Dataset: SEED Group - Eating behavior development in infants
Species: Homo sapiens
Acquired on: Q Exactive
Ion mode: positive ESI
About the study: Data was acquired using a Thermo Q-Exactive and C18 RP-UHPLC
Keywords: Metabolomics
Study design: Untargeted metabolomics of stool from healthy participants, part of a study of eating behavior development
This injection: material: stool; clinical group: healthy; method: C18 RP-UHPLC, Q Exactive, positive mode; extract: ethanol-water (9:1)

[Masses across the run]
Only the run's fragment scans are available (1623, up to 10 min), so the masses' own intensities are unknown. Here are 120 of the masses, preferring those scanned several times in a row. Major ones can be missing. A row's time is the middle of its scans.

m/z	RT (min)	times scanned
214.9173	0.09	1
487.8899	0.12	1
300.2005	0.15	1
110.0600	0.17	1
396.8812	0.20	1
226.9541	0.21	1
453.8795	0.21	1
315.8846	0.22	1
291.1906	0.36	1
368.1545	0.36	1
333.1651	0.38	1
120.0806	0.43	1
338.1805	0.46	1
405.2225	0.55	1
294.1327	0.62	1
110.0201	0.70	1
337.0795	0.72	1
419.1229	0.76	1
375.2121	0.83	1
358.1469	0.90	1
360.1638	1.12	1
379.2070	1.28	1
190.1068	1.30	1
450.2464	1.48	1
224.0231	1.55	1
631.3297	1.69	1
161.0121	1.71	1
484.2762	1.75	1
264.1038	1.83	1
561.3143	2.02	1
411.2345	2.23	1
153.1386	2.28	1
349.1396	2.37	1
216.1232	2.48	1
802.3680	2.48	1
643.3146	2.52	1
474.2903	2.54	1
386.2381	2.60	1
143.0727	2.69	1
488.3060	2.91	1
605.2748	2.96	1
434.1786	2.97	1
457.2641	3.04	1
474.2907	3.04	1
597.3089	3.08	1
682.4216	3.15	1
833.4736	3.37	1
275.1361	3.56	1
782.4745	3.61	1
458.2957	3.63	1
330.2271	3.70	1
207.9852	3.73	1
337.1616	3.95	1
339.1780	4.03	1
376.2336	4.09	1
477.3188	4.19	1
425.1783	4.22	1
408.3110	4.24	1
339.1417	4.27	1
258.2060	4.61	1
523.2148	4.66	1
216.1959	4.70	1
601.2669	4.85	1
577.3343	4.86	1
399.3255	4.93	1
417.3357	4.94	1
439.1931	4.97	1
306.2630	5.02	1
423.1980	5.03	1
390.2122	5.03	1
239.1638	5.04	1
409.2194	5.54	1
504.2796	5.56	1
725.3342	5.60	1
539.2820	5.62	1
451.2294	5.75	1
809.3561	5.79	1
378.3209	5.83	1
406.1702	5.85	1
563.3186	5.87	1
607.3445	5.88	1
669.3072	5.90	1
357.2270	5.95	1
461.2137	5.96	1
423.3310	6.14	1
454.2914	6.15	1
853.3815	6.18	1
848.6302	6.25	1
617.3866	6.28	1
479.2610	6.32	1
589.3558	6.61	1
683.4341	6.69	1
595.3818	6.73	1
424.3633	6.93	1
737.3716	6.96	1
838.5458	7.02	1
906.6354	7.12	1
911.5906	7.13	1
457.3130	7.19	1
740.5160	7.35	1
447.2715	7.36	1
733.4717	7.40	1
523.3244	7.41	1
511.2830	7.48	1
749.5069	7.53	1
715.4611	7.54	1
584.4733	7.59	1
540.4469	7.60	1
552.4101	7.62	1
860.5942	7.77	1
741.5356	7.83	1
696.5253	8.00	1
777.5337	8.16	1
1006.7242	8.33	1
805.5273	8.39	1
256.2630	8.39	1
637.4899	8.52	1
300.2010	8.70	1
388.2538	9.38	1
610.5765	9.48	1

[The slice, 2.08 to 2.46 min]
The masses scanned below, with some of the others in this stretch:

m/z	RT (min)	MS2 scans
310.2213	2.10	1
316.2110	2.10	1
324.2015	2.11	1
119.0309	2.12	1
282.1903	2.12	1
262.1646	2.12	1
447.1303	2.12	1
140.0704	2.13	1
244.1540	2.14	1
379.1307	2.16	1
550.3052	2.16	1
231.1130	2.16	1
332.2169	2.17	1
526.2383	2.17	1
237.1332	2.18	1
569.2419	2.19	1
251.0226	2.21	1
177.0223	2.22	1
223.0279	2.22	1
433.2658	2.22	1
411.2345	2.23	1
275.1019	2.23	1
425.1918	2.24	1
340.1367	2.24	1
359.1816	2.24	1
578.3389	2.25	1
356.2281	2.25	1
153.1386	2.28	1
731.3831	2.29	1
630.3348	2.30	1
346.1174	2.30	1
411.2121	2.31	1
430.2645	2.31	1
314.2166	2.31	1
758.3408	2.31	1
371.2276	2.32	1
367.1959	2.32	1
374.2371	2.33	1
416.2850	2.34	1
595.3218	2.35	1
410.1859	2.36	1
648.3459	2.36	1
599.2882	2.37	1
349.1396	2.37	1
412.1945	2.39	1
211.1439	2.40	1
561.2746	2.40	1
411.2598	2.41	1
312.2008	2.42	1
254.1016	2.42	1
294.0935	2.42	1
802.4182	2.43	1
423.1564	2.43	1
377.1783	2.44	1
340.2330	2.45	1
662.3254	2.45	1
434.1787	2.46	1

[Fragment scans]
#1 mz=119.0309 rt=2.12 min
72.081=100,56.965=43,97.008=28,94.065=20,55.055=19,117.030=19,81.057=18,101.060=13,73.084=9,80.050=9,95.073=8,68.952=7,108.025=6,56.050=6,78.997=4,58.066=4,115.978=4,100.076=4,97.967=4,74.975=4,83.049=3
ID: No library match. Formula: undetermined.

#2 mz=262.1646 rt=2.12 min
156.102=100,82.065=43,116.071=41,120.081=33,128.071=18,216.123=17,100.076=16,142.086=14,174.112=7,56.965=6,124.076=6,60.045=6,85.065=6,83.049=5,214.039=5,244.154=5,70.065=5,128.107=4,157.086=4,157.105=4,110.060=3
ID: C12H24NO5+; most likely C12H23NO5 as [M+H]+. No structure assigned. (p = 0.98).
Peak formulas, by exact mass:
  60.045 C2H6NO+
  70.065 C4H8N+
  82.065 C5H8N+
  83.049 C5H7O+
  85.065 C5H9O+
  100.076 C5H10NO+
  116.071 C5H10NO2+
  120.081 C8H10N+
  124.076 C7H10NO+
  128.071 C6H10NO2+
  128.107 C7H14NO+
  142.086 C7H12NO2+
  156.102 C8H14NO2+
  174.112 C8H16NO3+
  216.123 C10H18NO4+
  244.154 C12H22NO4+

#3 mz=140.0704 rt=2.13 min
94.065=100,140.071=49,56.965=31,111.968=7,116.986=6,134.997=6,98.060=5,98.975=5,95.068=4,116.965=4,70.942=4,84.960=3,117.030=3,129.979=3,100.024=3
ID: C7H10NO2+; most likely C7H9NO2 as [M+H]+. No structure assigned. (p = 0.95).
Peak formulas, by exact mass:
  94.065 C6H8N+
  98.060 C5H8NO+
  140.071 precursor

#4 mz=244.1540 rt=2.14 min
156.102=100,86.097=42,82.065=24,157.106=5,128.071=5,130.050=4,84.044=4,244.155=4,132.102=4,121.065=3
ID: Elutes with scan 2, and the two masses fit one molecule, C12H23NO5, as [M+H]+ there and [M+H-H2O]+ here. The ion is then C12H22NO4+.
Peak formulas, by exact mass:
  82.065 C5H8N+
  86.097 C5H12N+
  128.071 C6H10NO2+
  130.050 C5H8NO3+
  156.102 C8H14NO2+
  244.155 precursor

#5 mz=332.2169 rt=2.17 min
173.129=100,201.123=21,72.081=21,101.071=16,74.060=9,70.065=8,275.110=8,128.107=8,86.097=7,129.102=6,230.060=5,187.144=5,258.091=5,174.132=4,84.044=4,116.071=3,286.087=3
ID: C15H30N3O5+; most likely C15H29N3O5 as [M+H]+. No structure assigned. (p = 0.95).
Peak formulas, by exact mass:
  70.065 C4H8N+
  72.081 C4H10N+
  74.060 C3H8NO+
  86.097 C5H12N+
  101.071 C4H9N2O+
  128.107 C7H14NO+
  129.102 C6H13N2O+
  173.129 C8H17N2O2+
  187.144 C9H19N2O2+
  201.123 C9H17N2O3+
Possible structures for C15H29N3O5 [M+H]+ (probability):
  Thr-Val-Leu, CC(C)CC(NC(=O)C(NC(=O)C(N)C(C)O)C(C)C)C(=O)O (0.20)
  Thr-Val-Ile, CCC(C)C(NC(=O)C(NC(=O)C(N)C(C)O)C(C)C)C(=O)O (0.14)
  other (0.66)

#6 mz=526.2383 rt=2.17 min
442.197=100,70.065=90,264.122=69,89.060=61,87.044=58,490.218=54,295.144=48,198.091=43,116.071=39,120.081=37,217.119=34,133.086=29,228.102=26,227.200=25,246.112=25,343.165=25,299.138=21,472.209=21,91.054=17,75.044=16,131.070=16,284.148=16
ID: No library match. Ranked ion formulas (unconfirmed): C24H36N3O10+, score 0.10. Mass differences fit 2 H2O to 490.218. Small ions: 131.070 C6H11O3+, 120.081 C8H10N+, 116.071 C5H10NO2+, 91.054 C7H7+, 89.060 C4H9O2+, 87.044 C4H7O2+, 75.044 C3H7O2+, 70.065 C4H8N+. Possible markers: 120.081 (phenylalanine immonium), 91.054 (benzyl or tropylium), 89.060 (polyethylene glycol unit).

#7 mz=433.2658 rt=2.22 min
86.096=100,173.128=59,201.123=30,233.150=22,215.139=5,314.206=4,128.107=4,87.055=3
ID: C19H37N4O7+; most likely C19H36N4O7 as [M+H]+. No structure assigned. (p = 0.98).
Peak formulas, by exact mass:
  86.096 C5H12N+
  173.128 C8H17N2O2+
  201.123 C9H17N2O3+
  215.139 C10H19N2O3+
  233.150 C10H21N2O4+

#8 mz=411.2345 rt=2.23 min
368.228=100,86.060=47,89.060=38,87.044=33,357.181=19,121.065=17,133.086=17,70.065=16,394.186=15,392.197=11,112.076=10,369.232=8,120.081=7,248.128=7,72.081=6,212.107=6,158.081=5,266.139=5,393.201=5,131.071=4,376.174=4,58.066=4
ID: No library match. Formula: undetermined. Mass differences fit HNCO to 368.228. Small ions: 158.081 C7H12NO3+, 121.065 C8H9O+, 120.081 C8H10N+, 112.076 C6H10NO+, 89.060 C4H9O2+, 87.044 C4H7O2+, 86.060 C4H8NO+, 72.081 C4H10N+, 70.065 C4H8N+. Possible markers: 89.060 (polyethylene glycol unit), 70.065 (proline immonium).

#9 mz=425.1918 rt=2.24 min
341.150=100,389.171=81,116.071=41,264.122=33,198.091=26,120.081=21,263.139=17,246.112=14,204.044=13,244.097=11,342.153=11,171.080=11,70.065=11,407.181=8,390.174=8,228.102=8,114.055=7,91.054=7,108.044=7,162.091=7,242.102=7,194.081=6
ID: C20H29N2O8+; most likely C20H28N2O8 as [M+H]+. No structure assigned. (p = 0.94).
Peak formulas, by exact mass:
  70.065 C4H8N+
  91.054 C7H7+
  108.044 C6H6NO+
  114.055 C5H8NO2+
  116.071 C5H10NO2+
  120.081 C8H10N+
  162.091 C10H12NO+
  171.080 C12H11O+
  194.081 C10H12NO3+
  198.091 C13H12NO+
  228.102 C14H14NO2+
  242.102 C11H16NO5+
  244.097 C14H14NO3+
  246.112 C14H16NO3+
  263.139 C14H19N2O3+
  264.122 C14H18NO4+
  341.150 C19H21N2O4+
  389.171 C20H25N2O6+
  407.181 C20H27N2O7+
Possible structures for C20H28N2O8 [M+H]+ (probability):
  O=C(CNC(Cc1ccccc1)C(=O)N1CCCC1C(=O)O)C(O)C(O)C(O)CO (in silico) (0.13)
  O=C(O)C1CCCN1C(=O)C(Cc1ccccc1)NCC1(O)OC(CO)C(O)C1O (in silico) (0.04)
  other (0.83)

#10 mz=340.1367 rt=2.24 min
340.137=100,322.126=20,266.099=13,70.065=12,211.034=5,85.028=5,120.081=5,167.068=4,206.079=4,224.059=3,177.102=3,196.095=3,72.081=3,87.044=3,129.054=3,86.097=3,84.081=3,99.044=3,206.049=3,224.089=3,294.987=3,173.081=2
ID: C14H23NNaO7+; most likely C14H23NO7 as [M+Na]+. No structure assigned. (p = 0.76).
Peak formulas, by exact mass:
  70.065 C4H8N+
  72.081 C4H10N+
  84.081 C5H10N+
  85.028 C4H5O2+
  86.097 C5H12N+
  87.044 C4H7O2+
  99.044 C5H7O2+
  120.081 C8H10N+
  129.054 C6H9O3+
  167.068 C7H12NaO3+
  173.081 C8H13O4+
  196.095 C8H15NNaO3+
  206.079 C9H13NNaO3+
  224.089 C9H15NNaO4+
  266.099 C11H17NNaO5+
  322.126 C14H21NNaO6+
  340.137 precursor

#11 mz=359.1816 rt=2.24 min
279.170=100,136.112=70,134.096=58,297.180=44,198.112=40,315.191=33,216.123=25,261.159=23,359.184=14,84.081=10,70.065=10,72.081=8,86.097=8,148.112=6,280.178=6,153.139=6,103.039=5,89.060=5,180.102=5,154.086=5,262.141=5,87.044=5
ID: Tentative composition C16H27N2O7+. Another ion of the same compound would help confirm this. (p = 0.52).
Peak formulas, by exact mass:
  70.065 C4H8N+
  72.081 C4H10N+
  84.081 C5H10N+
  86.097 C5H12N+
  87.044 C4H7O2+
  89.060 C4H9O2+
  103.039 C4H7O3+
  134.096 C9H12N+
  136.112 C9H14N+
  148.112 C10H14N+
  153.139 C9H17N2+
  154.086 C8H12NO2+
  180.102 C10H14NO2+
  198.112 C10H16NO3+
  216.123 C10H18NO4+
  261.159 C15H21N2O2+
  279.170 C15H23N2O3+
  297.180 C15H25N2O4+
  315.191 C15H27N2O5+
  359.184 precursor

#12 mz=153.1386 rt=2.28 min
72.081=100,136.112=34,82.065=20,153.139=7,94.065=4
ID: Composition C9H17N2+; not identified further. (p = 1.00).
Peak formulas, by exact mass:
  72.081 C4H10N+
  82.065 C5H8N+
  136.112 C9H14N+
  153.139 precursor

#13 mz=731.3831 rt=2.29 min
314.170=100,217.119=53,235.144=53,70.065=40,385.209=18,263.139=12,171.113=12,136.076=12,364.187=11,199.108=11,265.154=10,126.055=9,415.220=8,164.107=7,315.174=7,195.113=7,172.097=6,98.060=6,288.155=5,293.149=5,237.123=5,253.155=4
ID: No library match. Formula: undetermined. Small ions: 172.097 C8H14NO3+, 171.113 C8H15N2O2+, 164.107 C10H14NO+, 136.076 C8H10NO+, 126.055 C6H8NO2+, 98.060 C5H8NO+, 70.065 C4H8N+. Possible markers: 70.065 (proline immonium).

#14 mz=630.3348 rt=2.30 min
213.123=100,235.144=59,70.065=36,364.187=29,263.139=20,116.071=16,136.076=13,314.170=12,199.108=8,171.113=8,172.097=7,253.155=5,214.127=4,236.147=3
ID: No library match. Formula: undetermined. Small ions: 172.097 C8H14NO3+, 171.113 C8H15N2O2+, 136.076 C8H10NO+, 116.071 C5H10NO2+, 70.065 C4H8N+. Possible markers: 70.065 (proline immonium).

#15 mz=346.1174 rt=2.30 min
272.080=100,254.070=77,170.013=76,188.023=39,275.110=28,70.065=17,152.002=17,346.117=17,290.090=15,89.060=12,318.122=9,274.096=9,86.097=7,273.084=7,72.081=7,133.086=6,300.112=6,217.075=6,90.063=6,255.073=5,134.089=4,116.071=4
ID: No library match. Formula: undetermined. Small ions: 89.060 C4H9O2+, 86.097 C5H12N+, 72.081 C4H10N+, 70.065 C4H8N+. Possible markers: 70.065 (proline immonium).

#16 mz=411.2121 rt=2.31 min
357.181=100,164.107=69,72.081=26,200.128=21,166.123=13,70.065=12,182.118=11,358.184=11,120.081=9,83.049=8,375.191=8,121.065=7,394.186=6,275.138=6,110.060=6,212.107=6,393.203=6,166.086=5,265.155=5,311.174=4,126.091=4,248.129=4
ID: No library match. Ranked ion formulas (unconfirmed): C20H31N2O7+, score 0.88. If right, neutral C20H30N2O7, [M+H]+. If C20H31N2O7+: fragments: 394.186 C20H28NO7+, 393.203 C20H29N2O6+, 375.191 C20H27N2O5+, 357.181 C20H25N2O4+, 311.174 C19H23N2O2+, 275.138 C15H19N2O3+, 265.155 C14H21N2O3+, 212.107 C14H14NO+, 200.128 C10H18NO3+, 182.118 C10H16NO2+, 166.123 C10H16NO+, 166.086 C9H12NO2+, 164.107 C10H14NO+, 126.091 C7H12NO+, 121.065 C8H9O+, 120.081 C8H10N+, 110.060 C6H8NO+, 83.049 C5H7O+, 72.081 C4H10N+, 70.065 C4H8N+. Mass differences fit 3 H2O to 357.181.

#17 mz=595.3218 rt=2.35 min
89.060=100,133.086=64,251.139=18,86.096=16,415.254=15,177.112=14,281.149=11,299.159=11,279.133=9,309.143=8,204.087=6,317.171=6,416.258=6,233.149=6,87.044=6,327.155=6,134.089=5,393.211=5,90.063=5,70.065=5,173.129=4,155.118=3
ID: Tentative composition C30H47N2O10+. (p = 0.59).
Peak formulas, by exact mass:
  70.065 C4H8N+
  86.096 C5H12N+
  87.044 C4H7O2+
  89.060 C4H9O2+
  173.129 C8H17N2O2+
  177.112 C8H17O4+
  204.087 C8H14NO5+
  233.149 C10H21N2O4+
  251.139 C13H19N2O3+
  279.133 C14H19N2O4+
  281.149 C14H21N2O4+
  299.159 C14H23N2O5+
  309.143 C15H21N2O5+
  317.171 C14H25N2O6+
  327.155 C15H23N2O6+
  393.211 C18H33O9+
  415.254 C18H39O10+

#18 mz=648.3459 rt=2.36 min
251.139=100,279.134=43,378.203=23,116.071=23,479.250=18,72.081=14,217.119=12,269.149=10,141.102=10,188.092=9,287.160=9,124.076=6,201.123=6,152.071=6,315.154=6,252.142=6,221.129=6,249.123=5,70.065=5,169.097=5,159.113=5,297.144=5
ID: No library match. Formula: undetermined. Small ions: 152.071 C8H10NO2+, 141.102 C7H13N2O+, 124.076 C7H10NO+, 116.071 C5H10NO2+, 72.081 C4H10N+, 70.065 C4H8N+.

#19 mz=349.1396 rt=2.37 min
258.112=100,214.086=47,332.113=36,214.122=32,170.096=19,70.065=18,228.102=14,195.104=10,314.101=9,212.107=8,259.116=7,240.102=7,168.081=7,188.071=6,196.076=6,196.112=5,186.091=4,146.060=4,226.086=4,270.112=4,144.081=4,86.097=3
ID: Likely calcium adduct ion: CaC13H27NO7+. (p = 0.51)

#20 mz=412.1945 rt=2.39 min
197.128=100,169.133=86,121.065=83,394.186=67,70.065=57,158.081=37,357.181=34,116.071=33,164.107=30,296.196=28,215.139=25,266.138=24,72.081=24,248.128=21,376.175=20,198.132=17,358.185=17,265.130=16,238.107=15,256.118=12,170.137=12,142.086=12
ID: Tentative composition C20H30NO8+. This scan alone may not settle the call. (p = 0.62).
Peak formulas, by exact mass:
  70.065 C4H8N+
  72.081 C4H10N+
  116.071 C5H10NO2+
  121.065 C8H9O+
  142.086 C7H12NO2+
  158.081 C7H12NO3+
  164.107 C10H14NO+
  238.107 C12H16NO4+
  248.128 C14H18NO3+
  256.118 C12H18NO5+
  265.130 C14H19NO4+•
  266.138 C14H20NO4+
  376.175 C20H26NO6+
  394.186 C20H28NO7+

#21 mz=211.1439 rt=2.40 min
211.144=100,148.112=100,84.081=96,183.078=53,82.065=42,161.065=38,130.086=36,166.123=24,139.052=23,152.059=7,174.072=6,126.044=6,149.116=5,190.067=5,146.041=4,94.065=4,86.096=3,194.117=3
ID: C11H19N2O2+; most likely C11H18N2O2 as [M+H]+. No structure assigned. (p = 0.97).
Peak formulas, by exact mass:
  82.065 C5H8N+
  84.081 C5H10N+
  130.086 C6H12NO2+
  148.112 C10H14N+
  166.123 C10H16NO+
  211.144 precursor

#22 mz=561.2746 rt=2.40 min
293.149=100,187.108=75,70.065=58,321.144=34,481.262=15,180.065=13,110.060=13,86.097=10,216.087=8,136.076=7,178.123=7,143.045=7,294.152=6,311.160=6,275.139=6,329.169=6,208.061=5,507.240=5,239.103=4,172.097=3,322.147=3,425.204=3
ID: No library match. Formula: undetermined. Small ions: 143.045 C5H7N2O3+, 136.076 C8H10NO+, 110.060 C6H8NO+, 86.097 C5H12N+, 70.065 C4H8N+. Possible markers: 70.065 (proline immonium).

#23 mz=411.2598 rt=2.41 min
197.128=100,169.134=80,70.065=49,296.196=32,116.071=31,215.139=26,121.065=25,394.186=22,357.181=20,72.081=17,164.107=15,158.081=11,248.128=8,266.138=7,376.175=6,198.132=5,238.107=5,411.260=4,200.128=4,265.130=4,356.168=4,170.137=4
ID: C20H35N4O5+; most likely C20H34N4O5 as [M+H]+. No structure assigned. (p = 0.95).
Peak formulas, by exact mass:
  70.065 C4H8N+
  72.081 C4H10N+
  116.071 C5H10NO2+
  121.065 C8H9O+
  158.081 C7H12NO3+
  164.107 C10H14NO+
  169.134 C9H17N2O+
  197.128 C10H17N2O2+
  200.128 C10H18NO3+
  215.139 C10H19N2O3+
  238.107 C12H16NO4+
  248.128 C14H18NO3+
  265.130 C12H17N4O3+
  266.138 C14H20NO4+
  296.196 C15H26N3O3+
  411.260 precursor
Possible structures for C20H34N4O5 [M+H]+ (probability):
  CC(C)C(N)C(=O)N1CCCC1C(=O)NC(C(=O)N1CCCC1C(=O)O)C(C)C (in silico) (0.21)
  Pro-Val-Val-Pro, CC(C)C(NC(=O)C1CCCN1)C(=O)NC(C(=O)N1CCCC1C(=O)O)C(C)C (0.04)
  other (0.75)

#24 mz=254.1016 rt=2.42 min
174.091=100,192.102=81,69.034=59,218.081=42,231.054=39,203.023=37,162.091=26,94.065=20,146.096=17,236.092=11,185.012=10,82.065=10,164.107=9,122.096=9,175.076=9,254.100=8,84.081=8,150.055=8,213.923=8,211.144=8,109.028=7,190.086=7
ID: C12H16NO5+; most likely C12H15NO5 as [M+H]+. No structure assigned. (p = 0.90).
Peak formulas, by exact mass:
  69.034 C4H5O+
  82.065 C5H8N+
  84.081 C5H10N+
  94.065 C6H8N+
  109.028 C6H5O2+
  122.096 C8H12N+
  146.096 C10H12N+
  150.055 C8H8NO2+
  162.091 C10H12NO+
  164.107 C10H14NO+
  174.091 C11H12NO+
  175.076 C11H11O2+
  190.086 C11H12NO2+
  192.102 C11H14NO2+
  218.081 C12H12NO3+
  236.092 C12H14NO4+
  254.100 precursor
Possible structures for C12H15NO5 [M+H]+ (probability):
  CC(O)C1C(=O)N2C(C(=O)O)=C3CCCOC3C12 (0.44)
  other (0.56)

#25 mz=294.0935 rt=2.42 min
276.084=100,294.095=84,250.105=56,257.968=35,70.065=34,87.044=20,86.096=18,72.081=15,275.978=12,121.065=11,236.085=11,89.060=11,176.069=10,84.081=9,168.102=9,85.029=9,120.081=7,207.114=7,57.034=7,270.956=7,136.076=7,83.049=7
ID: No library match. Formula: undetermined. Mass differences fit H2O to 276.084, CO2 to 250.105. Small ions: 168.102 C9H14NO2+, 136.076 C8H10NO+, 121.065 C8H9O+, 120.081 C8H10N+, 89.060 C4H9O2+, 87.044 C4H7O2+, 86.096 C5H12N+, 85.029 C4H5O2+, 84.081 C5H10N+, 83.049 C5H7O+, 72.081 C4H10N+, 70.065 C4H8N+, 57.034 C3H5O+. Possible markers: 86.096 (leucine or isoleucine immonium), 70.065 (proline immonium).

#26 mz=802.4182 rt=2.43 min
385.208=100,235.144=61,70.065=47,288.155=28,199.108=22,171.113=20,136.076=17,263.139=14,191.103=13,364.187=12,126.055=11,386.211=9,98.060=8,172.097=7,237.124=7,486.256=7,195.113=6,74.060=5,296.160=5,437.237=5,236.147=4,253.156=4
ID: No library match. Formula: undetermined. Small ions: 172.097 C8H14NO3+, 171.113 C8H15N2O2+, 136.076 C8H10NO+, 126.055 C6H8NO2+, 98.060 C5H8NO+, 74.060 C3H8NO+, 70.065 C4H8N+. Possible markers: 136.076 (tyrosine immonium), 70.065 (proline immonium).

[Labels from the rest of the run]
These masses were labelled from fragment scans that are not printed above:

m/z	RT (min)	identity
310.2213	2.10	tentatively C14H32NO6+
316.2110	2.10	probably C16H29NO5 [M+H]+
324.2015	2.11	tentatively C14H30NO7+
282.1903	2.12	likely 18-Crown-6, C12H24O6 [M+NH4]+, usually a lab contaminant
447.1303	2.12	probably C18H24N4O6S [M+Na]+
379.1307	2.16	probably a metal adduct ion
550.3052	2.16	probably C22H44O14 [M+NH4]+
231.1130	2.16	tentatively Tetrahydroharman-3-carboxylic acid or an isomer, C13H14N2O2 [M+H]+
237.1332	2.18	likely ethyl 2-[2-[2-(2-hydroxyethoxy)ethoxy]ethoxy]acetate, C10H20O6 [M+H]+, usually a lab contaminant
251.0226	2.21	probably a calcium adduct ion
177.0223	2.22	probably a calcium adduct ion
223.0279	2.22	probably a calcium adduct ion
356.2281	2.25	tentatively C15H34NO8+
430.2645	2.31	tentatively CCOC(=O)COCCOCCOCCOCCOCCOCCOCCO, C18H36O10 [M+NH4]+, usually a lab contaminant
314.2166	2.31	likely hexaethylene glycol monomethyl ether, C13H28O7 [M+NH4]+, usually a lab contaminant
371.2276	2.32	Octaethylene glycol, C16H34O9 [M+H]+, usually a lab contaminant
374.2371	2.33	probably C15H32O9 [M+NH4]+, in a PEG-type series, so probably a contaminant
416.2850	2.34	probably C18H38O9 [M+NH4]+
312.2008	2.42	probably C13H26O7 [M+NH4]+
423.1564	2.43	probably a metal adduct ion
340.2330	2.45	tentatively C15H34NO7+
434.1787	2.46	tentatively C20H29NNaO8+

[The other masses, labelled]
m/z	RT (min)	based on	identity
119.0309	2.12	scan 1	unknown
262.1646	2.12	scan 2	probably C12H23NO5 [M+H]+
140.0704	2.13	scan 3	probably C7H9NO2 [M+H]+
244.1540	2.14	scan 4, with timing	probably [M+H-H2O]+ of the molecule that gives 262.1646 (C12H23NO5)
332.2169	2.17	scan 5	probably C15H29N3O5 [M+H]+
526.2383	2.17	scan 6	unknown
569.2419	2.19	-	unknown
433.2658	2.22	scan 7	probably C19H36N4O7 [M+H]+
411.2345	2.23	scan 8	unknown
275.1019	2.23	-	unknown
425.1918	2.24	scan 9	probably C20H28N2O8 [M+H]+
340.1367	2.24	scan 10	probably C14H23NO7 [M+Na]+
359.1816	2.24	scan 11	tentatively C16H27N2O7+
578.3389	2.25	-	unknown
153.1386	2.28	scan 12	C9H17N2+
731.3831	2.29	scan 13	unknown
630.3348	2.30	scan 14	unknown
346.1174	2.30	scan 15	unknown
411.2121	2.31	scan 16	unknown
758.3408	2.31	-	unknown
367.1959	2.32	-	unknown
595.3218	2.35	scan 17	tentatively C30H47N2O10+
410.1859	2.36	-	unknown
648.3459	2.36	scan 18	unknown
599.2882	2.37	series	probably an ethoxylated polymer, in a series 44.026 Da apart in neutral mass
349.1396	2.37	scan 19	probably a calcium adduct ion
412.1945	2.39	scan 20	tentatively C20H30NO8+
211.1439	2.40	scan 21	probably C11H18N2O2 [M+H]+
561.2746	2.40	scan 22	unknown
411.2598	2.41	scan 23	probably C20H34N4O5 [M+H]+
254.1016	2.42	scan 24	probably C12H15NO5 [M+H]+
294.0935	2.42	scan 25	unknown
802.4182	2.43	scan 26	unknown
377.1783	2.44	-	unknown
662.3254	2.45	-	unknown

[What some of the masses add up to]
- At 2.12 min, 2 masses probably come from one molecule, C12H23NO5: 262.1646 [M+H]+ and 244.1540 [M+H-H2O]+.